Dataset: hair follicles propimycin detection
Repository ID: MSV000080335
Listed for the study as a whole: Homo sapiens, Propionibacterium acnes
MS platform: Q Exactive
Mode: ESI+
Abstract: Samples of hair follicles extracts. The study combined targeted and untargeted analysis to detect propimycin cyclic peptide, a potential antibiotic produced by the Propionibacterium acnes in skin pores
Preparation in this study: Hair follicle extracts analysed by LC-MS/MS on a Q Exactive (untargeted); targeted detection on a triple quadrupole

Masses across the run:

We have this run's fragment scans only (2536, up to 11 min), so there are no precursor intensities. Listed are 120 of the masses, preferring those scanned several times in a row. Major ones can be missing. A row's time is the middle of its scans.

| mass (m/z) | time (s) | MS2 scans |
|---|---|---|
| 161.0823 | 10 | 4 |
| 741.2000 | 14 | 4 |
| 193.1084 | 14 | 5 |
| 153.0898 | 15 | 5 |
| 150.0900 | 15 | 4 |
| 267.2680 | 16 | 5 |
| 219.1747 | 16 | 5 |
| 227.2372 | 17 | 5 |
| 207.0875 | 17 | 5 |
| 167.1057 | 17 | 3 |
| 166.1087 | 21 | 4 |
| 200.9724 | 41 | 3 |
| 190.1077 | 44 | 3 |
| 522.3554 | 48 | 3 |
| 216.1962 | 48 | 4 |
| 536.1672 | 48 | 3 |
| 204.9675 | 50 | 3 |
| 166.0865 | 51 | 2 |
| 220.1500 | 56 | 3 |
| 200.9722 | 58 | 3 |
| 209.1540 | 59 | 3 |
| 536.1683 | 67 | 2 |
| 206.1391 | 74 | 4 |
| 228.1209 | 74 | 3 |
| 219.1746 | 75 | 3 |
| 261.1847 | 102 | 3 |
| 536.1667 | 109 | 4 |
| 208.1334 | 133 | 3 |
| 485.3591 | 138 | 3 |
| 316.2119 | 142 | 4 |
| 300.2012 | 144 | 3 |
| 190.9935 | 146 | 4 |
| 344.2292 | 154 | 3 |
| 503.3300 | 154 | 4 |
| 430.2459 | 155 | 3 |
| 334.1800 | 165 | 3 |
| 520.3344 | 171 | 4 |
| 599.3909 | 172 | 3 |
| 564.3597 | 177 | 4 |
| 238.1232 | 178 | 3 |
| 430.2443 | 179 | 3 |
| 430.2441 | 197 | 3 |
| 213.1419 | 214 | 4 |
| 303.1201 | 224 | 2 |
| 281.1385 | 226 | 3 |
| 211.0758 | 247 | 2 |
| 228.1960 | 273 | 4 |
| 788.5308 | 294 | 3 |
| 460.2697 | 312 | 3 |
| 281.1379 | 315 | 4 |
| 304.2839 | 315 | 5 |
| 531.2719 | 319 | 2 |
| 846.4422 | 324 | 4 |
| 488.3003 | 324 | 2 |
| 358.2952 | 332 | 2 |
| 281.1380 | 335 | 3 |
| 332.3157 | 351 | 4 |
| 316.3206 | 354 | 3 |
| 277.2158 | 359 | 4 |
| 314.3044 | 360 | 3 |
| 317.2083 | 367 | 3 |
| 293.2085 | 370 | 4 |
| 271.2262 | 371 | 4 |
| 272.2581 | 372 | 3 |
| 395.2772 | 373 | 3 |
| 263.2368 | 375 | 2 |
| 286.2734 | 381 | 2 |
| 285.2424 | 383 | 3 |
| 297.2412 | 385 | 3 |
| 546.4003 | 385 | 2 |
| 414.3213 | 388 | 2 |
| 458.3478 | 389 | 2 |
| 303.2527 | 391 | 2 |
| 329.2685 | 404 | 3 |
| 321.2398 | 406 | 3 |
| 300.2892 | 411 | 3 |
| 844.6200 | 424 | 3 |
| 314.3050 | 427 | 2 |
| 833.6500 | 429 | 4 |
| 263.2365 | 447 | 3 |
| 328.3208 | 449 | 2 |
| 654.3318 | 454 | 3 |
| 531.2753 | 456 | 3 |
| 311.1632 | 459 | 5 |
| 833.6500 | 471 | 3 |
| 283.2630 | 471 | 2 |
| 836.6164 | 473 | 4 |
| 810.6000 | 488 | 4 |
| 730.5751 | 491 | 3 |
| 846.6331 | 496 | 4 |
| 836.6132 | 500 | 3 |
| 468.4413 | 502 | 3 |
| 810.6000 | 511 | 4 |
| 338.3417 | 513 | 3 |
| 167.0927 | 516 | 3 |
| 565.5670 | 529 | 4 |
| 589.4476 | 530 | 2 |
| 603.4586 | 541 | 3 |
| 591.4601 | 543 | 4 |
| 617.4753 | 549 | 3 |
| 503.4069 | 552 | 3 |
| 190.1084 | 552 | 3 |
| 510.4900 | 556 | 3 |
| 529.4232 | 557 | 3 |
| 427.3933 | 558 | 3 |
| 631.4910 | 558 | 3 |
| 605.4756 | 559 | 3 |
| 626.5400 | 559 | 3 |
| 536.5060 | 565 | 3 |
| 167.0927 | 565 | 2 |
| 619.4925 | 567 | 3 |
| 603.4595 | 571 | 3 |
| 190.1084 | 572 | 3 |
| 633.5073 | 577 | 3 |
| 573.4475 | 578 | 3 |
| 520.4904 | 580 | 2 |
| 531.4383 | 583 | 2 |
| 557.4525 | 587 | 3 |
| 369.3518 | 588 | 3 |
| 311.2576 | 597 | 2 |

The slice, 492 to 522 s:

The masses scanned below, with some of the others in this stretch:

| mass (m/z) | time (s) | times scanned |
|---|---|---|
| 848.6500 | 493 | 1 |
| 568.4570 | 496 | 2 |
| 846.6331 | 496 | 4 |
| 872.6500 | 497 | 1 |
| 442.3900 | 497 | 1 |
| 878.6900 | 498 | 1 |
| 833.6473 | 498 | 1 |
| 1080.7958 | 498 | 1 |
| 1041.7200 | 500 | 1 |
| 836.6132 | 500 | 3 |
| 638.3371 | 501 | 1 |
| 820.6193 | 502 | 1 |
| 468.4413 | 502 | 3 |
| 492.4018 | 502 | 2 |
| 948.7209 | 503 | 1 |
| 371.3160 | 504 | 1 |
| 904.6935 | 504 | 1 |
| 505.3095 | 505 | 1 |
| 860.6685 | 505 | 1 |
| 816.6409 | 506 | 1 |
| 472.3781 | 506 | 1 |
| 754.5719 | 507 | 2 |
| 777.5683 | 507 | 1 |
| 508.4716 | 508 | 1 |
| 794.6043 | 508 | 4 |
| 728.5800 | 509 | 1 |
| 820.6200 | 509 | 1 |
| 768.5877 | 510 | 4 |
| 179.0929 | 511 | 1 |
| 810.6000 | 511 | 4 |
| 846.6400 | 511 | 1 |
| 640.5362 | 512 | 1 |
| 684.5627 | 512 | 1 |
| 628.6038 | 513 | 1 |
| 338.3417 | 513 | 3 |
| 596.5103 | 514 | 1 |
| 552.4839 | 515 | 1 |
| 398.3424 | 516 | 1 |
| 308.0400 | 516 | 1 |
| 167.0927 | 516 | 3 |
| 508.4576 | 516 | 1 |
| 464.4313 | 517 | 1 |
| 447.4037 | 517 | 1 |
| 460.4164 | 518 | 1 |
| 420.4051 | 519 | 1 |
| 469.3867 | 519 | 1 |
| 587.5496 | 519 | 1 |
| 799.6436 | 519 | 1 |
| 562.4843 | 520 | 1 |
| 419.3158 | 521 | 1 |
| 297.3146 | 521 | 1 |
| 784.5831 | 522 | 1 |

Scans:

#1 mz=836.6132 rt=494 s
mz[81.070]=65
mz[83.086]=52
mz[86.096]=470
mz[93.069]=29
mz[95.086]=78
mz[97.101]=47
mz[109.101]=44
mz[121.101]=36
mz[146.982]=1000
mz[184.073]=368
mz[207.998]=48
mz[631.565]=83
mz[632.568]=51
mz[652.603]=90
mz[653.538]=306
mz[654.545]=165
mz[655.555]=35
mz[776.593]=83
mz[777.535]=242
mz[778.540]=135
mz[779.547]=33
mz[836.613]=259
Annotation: Ion C46H88NNaO8P+, likely [M+Na]+ of C46H88NO8P; structure open. Class: Glycerophospholipids.

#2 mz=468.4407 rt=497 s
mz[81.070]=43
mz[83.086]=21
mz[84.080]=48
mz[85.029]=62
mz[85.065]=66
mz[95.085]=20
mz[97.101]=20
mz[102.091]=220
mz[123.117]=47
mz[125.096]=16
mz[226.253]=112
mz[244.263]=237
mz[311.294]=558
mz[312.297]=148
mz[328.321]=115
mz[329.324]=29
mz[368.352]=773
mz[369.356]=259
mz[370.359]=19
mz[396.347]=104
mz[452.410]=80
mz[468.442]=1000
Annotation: Assigned product ions: 368.352 C23H46NO2+, 311.294 C20H39O2+, 244.263 C15H34NO+. Ion formula probably C29H58NO3+.

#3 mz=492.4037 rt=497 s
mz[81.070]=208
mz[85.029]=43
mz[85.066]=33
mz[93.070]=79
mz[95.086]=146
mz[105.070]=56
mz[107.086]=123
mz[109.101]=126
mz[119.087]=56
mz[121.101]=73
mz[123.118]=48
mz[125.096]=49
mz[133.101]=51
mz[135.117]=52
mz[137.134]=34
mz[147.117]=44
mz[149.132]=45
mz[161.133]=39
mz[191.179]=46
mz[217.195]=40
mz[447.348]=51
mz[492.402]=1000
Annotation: Mass differences fit C2H7N to 447.348. Ion C30H54NO4+, likely [M+NH4]+ of C30H50O4; structure open. Class: Prenol lipids.
Ranked candidates for C30H50O4 [M+NH4]+: eichlerianic acid, C=C(C)C1CCC2(C)C(CCC3C(C4(C)CCC(C(C)(C)O)O4)CCC32C)C1(C)CCC(=O)O: 34%; CC(C)=CCCC(C)=CCCC(C)=CCCC=C(C)CC=CC1(C)CCC(C(C)(C)OO)OO1: 5%; C=C(C)C(=O)CCC(C)(O)C1CCC2(C)C1C(O)CC1C3(C)CCC(O)C(C)(C)C3CCC12C: 5%; other: 56%

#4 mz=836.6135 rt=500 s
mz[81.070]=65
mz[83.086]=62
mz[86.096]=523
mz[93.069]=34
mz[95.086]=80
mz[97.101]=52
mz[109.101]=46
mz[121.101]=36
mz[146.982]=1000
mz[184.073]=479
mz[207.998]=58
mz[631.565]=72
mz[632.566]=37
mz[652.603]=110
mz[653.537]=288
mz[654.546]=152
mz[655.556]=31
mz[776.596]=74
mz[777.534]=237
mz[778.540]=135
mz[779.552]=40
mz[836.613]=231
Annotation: Fragment formulas: 778.540 C42H78NNaO8P+, 146.982 C2H5NaO4P+, 95.086 C7H11+, 86.096 C5H12N+. Ion C46H88NNaO8P+, likely [M+Na]+ of C46H88NO8P; structure open. Class: Glycerophospholipids.

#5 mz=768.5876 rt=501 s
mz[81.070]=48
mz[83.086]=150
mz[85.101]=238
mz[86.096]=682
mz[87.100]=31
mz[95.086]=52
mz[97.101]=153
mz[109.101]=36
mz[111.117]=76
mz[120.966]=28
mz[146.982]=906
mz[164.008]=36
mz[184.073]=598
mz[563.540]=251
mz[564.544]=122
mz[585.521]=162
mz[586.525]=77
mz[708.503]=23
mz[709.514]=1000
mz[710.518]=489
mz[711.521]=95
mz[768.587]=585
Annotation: Mass differences fit C3H9N to 709.514. Ion formula probably C42H84NNaO7P+. Class: Glycerophospholipids.

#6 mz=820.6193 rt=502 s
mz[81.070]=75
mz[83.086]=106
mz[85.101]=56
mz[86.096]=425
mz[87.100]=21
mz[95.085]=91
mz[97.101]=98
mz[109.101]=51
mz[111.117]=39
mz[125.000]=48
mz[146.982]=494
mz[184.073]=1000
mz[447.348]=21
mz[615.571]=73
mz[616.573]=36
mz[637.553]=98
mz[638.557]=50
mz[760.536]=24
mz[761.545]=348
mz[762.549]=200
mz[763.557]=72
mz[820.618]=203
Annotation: Mass differences fit C3H9N to 761.545. By mass alone: 97.101 C7H13+, 95.085 C7H11+, 86.096 C5H12N+, 83.086 C6H11+, 81.070 C6H9+.

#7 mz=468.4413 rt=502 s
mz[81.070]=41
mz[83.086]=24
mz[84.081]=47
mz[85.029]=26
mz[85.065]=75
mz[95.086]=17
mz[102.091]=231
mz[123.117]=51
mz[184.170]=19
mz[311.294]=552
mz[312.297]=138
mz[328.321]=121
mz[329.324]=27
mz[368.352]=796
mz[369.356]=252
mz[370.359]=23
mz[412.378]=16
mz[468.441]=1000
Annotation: [M+H]+ of C29H57NO3; a weak lead is CCCCCCCCCCCCCCCCCC(=O)OCCN1C(C)(C)CC(O)CC1(C)C or something close to it. Class: Fatty Acyls.

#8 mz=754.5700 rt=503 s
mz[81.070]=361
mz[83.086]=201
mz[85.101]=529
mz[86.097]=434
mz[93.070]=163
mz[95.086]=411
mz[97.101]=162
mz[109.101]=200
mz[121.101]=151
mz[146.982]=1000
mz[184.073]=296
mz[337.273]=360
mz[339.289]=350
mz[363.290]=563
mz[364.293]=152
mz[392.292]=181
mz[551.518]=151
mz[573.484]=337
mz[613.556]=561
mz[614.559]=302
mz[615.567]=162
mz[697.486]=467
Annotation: By mass alone: 95.086 C7H11+, 86.097 C5H12N+, 85.101 C6H13+, 83.086 C6H11+, 81.070 C6H9+. Tentative formulas, best first: C41H82NNaO7P+ 0.16.

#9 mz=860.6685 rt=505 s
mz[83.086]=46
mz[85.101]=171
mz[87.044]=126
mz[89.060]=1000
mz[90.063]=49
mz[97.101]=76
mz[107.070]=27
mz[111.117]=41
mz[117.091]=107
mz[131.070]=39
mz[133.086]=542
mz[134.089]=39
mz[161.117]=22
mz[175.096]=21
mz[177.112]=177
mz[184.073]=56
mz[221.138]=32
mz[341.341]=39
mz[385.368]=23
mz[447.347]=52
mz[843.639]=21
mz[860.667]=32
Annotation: [M+NH4]+ of C44H90O14; a weak lead is CCCCCCCCCCCCCCCCCCOCCOCCOCCOCCOCCOCCOCCOCCOCCOCCOCCOCCOCCO or something close to it. Class: Organooxygen compounds.

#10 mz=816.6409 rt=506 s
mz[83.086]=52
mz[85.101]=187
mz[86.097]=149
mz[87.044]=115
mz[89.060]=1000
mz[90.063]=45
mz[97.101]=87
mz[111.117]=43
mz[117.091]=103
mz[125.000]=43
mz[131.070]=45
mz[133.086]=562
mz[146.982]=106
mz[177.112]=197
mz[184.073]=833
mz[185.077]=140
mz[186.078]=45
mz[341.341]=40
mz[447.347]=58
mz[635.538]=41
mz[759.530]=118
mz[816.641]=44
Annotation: By mass alone: 97.101 C7H13+, 89.060 C4H9O2+, 87.044 C4H7O2+, 86.097 C5H12N+, 85.101 C6H13+. Possible markers: 89.060 (polyethylene glycol unit).

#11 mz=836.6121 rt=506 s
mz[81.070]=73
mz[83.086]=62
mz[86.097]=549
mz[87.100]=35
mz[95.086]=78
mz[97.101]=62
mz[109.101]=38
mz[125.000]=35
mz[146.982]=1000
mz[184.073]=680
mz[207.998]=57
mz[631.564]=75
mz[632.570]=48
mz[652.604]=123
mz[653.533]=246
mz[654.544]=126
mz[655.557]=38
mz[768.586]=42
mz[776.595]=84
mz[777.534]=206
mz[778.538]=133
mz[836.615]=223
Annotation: Ion C46H88NNaO8P+, likely [M+Na]+ of C46H88NO8P; structure open. Class: Glycerophospholipids. A better scan would help confirm this.

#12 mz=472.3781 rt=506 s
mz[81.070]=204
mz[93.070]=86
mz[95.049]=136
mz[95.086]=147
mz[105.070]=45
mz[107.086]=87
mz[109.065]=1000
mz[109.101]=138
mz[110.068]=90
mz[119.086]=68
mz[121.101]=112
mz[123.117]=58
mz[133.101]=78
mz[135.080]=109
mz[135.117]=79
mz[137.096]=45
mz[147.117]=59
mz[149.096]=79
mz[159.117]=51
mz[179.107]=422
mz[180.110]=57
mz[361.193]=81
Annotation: Assigned ions: 179.107 C11H15O2+, 109.065 C7H9O+, 81.070 C6H9+. Ion C30H50NO3+, likely [M+NH4]+ of C30H46O3; structure open.

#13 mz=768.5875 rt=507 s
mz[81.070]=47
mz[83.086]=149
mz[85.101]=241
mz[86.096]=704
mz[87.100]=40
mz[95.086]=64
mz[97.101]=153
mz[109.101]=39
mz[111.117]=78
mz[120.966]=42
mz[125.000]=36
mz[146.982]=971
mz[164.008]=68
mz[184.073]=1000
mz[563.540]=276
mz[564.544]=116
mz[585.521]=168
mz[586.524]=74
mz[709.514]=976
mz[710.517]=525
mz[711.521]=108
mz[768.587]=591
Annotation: Mass differences fit C3H9N to 709.514. Ion formula probably C42H84NNaO7P+. Class: Glycerophospholipids. A better scan would help confirm this.

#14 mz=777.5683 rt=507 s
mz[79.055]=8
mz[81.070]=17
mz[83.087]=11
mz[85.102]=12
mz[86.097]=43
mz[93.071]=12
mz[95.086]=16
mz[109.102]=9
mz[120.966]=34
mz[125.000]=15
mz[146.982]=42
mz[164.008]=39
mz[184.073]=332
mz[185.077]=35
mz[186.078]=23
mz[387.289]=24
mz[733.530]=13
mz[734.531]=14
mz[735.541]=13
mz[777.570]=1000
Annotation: By mass alone: 86.097 C5H12N+, 81.070 C6H9+.

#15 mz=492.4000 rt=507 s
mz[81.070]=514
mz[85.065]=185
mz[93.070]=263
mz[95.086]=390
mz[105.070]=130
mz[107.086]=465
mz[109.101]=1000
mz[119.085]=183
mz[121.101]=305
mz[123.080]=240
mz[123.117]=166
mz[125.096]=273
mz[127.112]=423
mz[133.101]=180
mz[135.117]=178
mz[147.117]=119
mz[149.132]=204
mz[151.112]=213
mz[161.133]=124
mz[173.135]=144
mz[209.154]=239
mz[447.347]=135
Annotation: Assigned ions: 109.101 C8H13+, 81.070 C6H9+. Ion C30H54NO4+, likely [M+NH4]+ of C30H50O4; structure open. Class: Prenol lipids.
Ranked candidates for C30H50O4 [M+NH4]+: eichlerianic acid, C=C(C)C1CCC2(C)C(CCC3C(C4(C)CCC(C(C)(C)O)O4)CCC32C)C1(C)CCC(=O)O: 34%; CC(C)=CCCC(C)=CCCC(C)=CCCC=C(C)CC=CC1(C)CCC(C(C)(C)OO)OO1: 5%; C=C(C)C(=O)CCC(C)(O)C1CCC2(C)C1C(O)CC1C3(C)CCC(O)C(C)(C)C3CCC12C: 5%; other: 56%

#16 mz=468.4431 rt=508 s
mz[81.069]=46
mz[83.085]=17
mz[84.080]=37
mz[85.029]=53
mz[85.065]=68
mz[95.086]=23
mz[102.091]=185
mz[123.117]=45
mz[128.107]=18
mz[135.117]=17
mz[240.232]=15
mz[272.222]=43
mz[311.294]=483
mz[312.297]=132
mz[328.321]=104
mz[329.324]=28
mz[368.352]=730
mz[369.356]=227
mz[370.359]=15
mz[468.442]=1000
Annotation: Assigned product ions: 368.352 C23H46NO2+, 328.321 C20H42NO2+, 311.294 C20H39O2+, 102.091 C5H12NO+, 85.065 C5H9O+, 85.029 C4H5O2+. [M+H]+ of C29H57NO3; a weak lead is CCCCCCCCCCCCCCCCCC(=O)OCCN1C(C)(C)CC(O)CC1(C)C or something close to it. Class: Fatty Acyls.

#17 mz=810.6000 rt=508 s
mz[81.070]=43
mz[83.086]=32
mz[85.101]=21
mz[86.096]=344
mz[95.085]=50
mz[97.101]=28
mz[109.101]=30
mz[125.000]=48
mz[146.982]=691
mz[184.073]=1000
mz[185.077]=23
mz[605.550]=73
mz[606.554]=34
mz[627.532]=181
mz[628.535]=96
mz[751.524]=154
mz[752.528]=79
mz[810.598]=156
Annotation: Mass differences fit C3H9N to 751.524. Ion C46H85NO8P+, likely [M+H]+ of C46H84NO8P; structure open. Class: Glycerophospholipids. A better scan would help confirm this.

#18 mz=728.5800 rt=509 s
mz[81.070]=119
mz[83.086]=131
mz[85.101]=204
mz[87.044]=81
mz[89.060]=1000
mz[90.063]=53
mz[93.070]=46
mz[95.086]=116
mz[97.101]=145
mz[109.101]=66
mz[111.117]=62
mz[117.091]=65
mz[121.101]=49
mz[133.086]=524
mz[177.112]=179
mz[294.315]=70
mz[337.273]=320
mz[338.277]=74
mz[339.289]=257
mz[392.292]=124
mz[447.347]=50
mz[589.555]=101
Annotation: By mass alone: 97.101 C7H13+, 89.060 C4H9O2+, 85.101 C6H13+, 83.086 C6H11+, 81.070 C6H9+. Possible markers: 89.060 (polyethylene glycol unit).

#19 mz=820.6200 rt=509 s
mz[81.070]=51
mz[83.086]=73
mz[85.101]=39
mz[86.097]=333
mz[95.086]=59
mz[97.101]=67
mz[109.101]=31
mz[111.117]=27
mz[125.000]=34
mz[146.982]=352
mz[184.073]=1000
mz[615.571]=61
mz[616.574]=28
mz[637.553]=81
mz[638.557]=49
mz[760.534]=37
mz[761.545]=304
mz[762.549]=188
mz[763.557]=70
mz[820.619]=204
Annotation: Mass differences fit C3H9N to 761.545. Ion formula probably C48H87NO7P+. This spectrum alone may not be enough to confirm it.

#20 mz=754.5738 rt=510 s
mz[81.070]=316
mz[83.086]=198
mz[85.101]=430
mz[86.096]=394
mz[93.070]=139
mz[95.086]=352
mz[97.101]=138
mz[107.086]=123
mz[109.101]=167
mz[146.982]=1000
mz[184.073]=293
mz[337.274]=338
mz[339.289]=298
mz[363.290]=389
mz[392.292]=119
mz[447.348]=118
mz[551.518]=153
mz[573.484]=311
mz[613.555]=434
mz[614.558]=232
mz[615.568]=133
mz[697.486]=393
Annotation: Mass differences fit C2H8NO4P to 613.555. By mass alone: 95.086 C7H11+, 86.096 C5H12N+, 85.101 C6H13+, 83.086 C6H11+, 81.070 C6H9+. Tentative formulas, best first: C41H82NNaO7P+ 0.13.

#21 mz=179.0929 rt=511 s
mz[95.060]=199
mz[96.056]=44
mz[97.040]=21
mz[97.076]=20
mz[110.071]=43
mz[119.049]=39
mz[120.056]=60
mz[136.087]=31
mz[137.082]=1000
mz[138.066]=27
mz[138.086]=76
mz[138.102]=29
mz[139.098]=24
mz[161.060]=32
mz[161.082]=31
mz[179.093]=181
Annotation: Mass differences fit C2H2O to 137.082. Fragments: 137.082 C6H9N4+, 120.056 C6H6N3+, 96.056 C4H6N3+, 95.060 C5H7N2+. Ion C8H11N4O+, likely [M+H]+ of C8H10N4O; structure open.

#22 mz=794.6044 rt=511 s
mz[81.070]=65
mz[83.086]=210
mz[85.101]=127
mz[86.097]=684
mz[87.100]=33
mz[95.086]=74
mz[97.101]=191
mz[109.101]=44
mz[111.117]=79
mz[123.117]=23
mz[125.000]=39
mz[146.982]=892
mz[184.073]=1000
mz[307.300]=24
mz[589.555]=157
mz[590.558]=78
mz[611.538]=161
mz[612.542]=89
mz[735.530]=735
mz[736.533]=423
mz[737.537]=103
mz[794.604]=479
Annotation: Mass differences fit C3H9N to 735.530. Ion formula probably C44H86NNaO7P+. Class: Glycerophospholipids. A better scan would help confirm this.

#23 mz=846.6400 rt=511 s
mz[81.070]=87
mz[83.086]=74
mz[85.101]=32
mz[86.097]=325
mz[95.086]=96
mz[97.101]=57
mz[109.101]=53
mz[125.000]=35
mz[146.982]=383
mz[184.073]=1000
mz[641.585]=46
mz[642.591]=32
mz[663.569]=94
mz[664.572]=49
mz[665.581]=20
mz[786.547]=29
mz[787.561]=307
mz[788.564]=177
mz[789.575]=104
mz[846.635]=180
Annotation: Ion formula probably C48H90NNaO7P+. Class: Glycerophospholipids. A better scan would help confirm this.

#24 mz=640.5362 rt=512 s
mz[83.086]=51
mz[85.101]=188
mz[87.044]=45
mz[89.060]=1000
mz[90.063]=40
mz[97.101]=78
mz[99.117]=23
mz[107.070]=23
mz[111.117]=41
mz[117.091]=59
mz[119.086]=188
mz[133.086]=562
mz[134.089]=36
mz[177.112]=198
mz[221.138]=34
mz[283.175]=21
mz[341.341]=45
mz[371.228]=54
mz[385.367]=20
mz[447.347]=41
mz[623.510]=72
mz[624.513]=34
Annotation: [M+NH4]+ of C34H70O9; a weak lead is CCCCCCCCCCCCCCCCCCOCCOCCOCCOCCOCCOCCOCCOCCO or something close to it. Class: Organooxygen compounds.

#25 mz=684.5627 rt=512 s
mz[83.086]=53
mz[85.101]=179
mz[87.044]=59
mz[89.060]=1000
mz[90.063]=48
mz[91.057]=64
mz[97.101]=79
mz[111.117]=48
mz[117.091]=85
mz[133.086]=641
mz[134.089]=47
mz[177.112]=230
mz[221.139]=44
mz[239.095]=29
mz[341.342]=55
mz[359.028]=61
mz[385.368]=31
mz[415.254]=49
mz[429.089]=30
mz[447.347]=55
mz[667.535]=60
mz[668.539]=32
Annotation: Peaks explained: 117.091 C6H13O2+, 97.101 C7H13+, 85.101 C6H13+. [M+NH4]+ of C36H74O10; a weak lead is CCCCCCCCCCCCCCCCCCOCCOCCOCCOCCOCCOCCOCCOCCOCCO or something close to it. Class: Organooxygen compounds.

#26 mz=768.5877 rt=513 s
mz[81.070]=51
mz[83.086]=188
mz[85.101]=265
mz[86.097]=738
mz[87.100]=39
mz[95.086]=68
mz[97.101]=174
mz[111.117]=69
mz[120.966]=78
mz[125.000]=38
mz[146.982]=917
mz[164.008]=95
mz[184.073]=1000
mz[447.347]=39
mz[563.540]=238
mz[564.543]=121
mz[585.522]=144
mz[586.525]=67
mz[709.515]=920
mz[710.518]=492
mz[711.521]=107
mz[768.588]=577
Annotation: Mass differences fit C3H9N to 709.515. Ion formula probably C42H84NNaO7P+. Class: Glycerophospholipids.

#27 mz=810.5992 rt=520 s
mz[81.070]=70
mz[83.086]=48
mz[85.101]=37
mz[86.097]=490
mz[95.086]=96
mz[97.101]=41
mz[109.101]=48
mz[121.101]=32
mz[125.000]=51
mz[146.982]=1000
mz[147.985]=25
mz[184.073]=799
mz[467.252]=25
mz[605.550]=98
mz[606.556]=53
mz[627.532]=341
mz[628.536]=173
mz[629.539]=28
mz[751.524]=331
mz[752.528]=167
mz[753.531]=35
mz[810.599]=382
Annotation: Mass differences fit C3H9N to 751.524. Ion formula probably C46H85NO8P+. Class: Glycerophospholipids. A better scan would help confirm this.

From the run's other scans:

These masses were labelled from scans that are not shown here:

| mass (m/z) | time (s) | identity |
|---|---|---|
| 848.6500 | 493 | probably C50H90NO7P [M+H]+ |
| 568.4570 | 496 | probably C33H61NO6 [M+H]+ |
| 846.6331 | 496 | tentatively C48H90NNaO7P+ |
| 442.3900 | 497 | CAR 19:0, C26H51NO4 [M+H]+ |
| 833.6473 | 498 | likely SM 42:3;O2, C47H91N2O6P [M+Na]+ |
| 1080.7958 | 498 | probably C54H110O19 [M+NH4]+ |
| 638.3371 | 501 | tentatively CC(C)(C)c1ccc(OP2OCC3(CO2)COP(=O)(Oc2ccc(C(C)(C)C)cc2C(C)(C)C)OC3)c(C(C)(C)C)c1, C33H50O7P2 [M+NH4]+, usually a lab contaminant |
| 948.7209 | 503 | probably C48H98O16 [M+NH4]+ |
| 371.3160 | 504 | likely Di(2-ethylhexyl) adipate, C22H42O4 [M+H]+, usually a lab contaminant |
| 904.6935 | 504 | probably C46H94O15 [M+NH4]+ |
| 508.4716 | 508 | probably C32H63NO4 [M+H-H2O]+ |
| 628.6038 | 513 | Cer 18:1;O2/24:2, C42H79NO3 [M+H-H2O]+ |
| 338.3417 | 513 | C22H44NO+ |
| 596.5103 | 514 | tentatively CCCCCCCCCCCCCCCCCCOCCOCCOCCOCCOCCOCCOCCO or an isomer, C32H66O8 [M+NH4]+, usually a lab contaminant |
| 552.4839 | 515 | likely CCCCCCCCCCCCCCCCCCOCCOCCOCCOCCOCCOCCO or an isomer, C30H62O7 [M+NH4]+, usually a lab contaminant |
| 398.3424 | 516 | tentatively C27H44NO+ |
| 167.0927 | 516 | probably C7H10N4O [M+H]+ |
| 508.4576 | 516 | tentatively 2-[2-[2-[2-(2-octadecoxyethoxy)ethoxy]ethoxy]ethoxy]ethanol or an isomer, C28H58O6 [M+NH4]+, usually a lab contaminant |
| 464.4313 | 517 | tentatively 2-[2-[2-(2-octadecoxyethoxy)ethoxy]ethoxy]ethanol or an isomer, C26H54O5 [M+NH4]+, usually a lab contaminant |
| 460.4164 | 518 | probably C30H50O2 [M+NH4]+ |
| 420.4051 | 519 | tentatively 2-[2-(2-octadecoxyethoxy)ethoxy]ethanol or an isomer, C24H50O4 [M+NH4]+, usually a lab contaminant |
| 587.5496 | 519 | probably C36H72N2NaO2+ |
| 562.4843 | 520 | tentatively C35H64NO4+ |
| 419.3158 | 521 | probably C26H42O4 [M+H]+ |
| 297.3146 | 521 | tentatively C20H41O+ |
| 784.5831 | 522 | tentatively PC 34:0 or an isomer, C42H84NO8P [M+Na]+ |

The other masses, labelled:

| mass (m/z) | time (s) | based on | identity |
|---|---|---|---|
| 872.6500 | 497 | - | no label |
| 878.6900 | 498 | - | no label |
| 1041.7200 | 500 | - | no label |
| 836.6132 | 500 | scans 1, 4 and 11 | probably C46H88NO8P [M+Na]+ |
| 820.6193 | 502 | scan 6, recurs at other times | no label (perhaps background, or a peak's tail) |
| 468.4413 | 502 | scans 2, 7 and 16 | tentatively CCCCCCCCCCCCCCCCCC(=O)OCCN1C(C)(C)CC(O)CC1(C)C or an isomer, C29H57NO3 [M+H]+, usually a lab contaminant |
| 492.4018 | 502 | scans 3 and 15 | probably C30H50O4 [M+NH4]+ |
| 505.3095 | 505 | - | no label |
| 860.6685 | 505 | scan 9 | tentatively CCCCCCCCCCCCCCCCCCOCCOCCOCCOCCOCCOCCOCCOCCOCCOCCOCCOCCOCCO or an isomer, C44H90O14 [M+NH4]+, usually a lab contaminant |
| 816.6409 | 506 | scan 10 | no label |
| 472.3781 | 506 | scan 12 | probably C30H46O3 [M+NH4]+ |
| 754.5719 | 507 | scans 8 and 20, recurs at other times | no label (perhaps background, or a peak's tail) |
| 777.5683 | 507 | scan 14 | no label |
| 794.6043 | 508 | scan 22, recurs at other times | tentatively C44H86NNaO7P+ (perhaps background, or a peak's tail) |
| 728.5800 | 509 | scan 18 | no label |
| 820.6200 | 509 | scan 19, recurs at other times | tentatively C48H87NO7P+ (perhaps background, or a peak's tail) |
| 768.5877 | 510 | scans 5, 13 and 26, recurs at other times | tentatively C42H84NNaO7P+ (perhaps background, or a peak's tail) |
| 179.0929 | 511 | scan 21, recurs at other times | probably C8H10N4O [M+H]+ (perhaps background, or a peak's tail) |
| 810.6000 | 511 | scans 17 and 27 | probably C46H84NO8P [M+H]+ |
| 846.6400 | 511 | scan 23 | tentatively C48H90NNaO7P+ |
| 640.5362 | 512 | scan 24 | tentatively CCCCCCCCCCCCCCCCCCOCCOCCOCCOCCOCCOCCOCCOCCO or an isomer, C34H70O9 [M+NH4]+, usually a lab contaminant |
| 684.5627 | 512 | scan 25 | tentatively CCCCCCCCCCCCCCCCCCOCCOCCOCCOCCOCCOCCOCCOCCOCCO or an isomer, C36H74O10 [M+NH4]+, usually a lab contaminant |
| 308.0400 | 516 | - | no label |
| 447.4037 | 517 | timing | probably [M+H]+ of the molecule that gives 464.4313 (C26H54O5), usually a lab contaminant |
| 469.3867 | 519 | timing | probably [M+Na]+ of the molecule that gives 464.4313 (C26H54O5), usually a lab contaminant |
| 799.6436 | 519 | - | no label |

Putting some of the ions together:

- At 517 s, 3 masses probably come from one molecule, tentatively 2-[2-[2-(2-octadecoxyethoxy)ethoxy]ethoxy]ethanol or an isomer (C26H54O5), usually a lab contaminant: 464.4313 [M+NH4]+, 447.4037 [M+H]+ and 469.3867 [M+Na]+.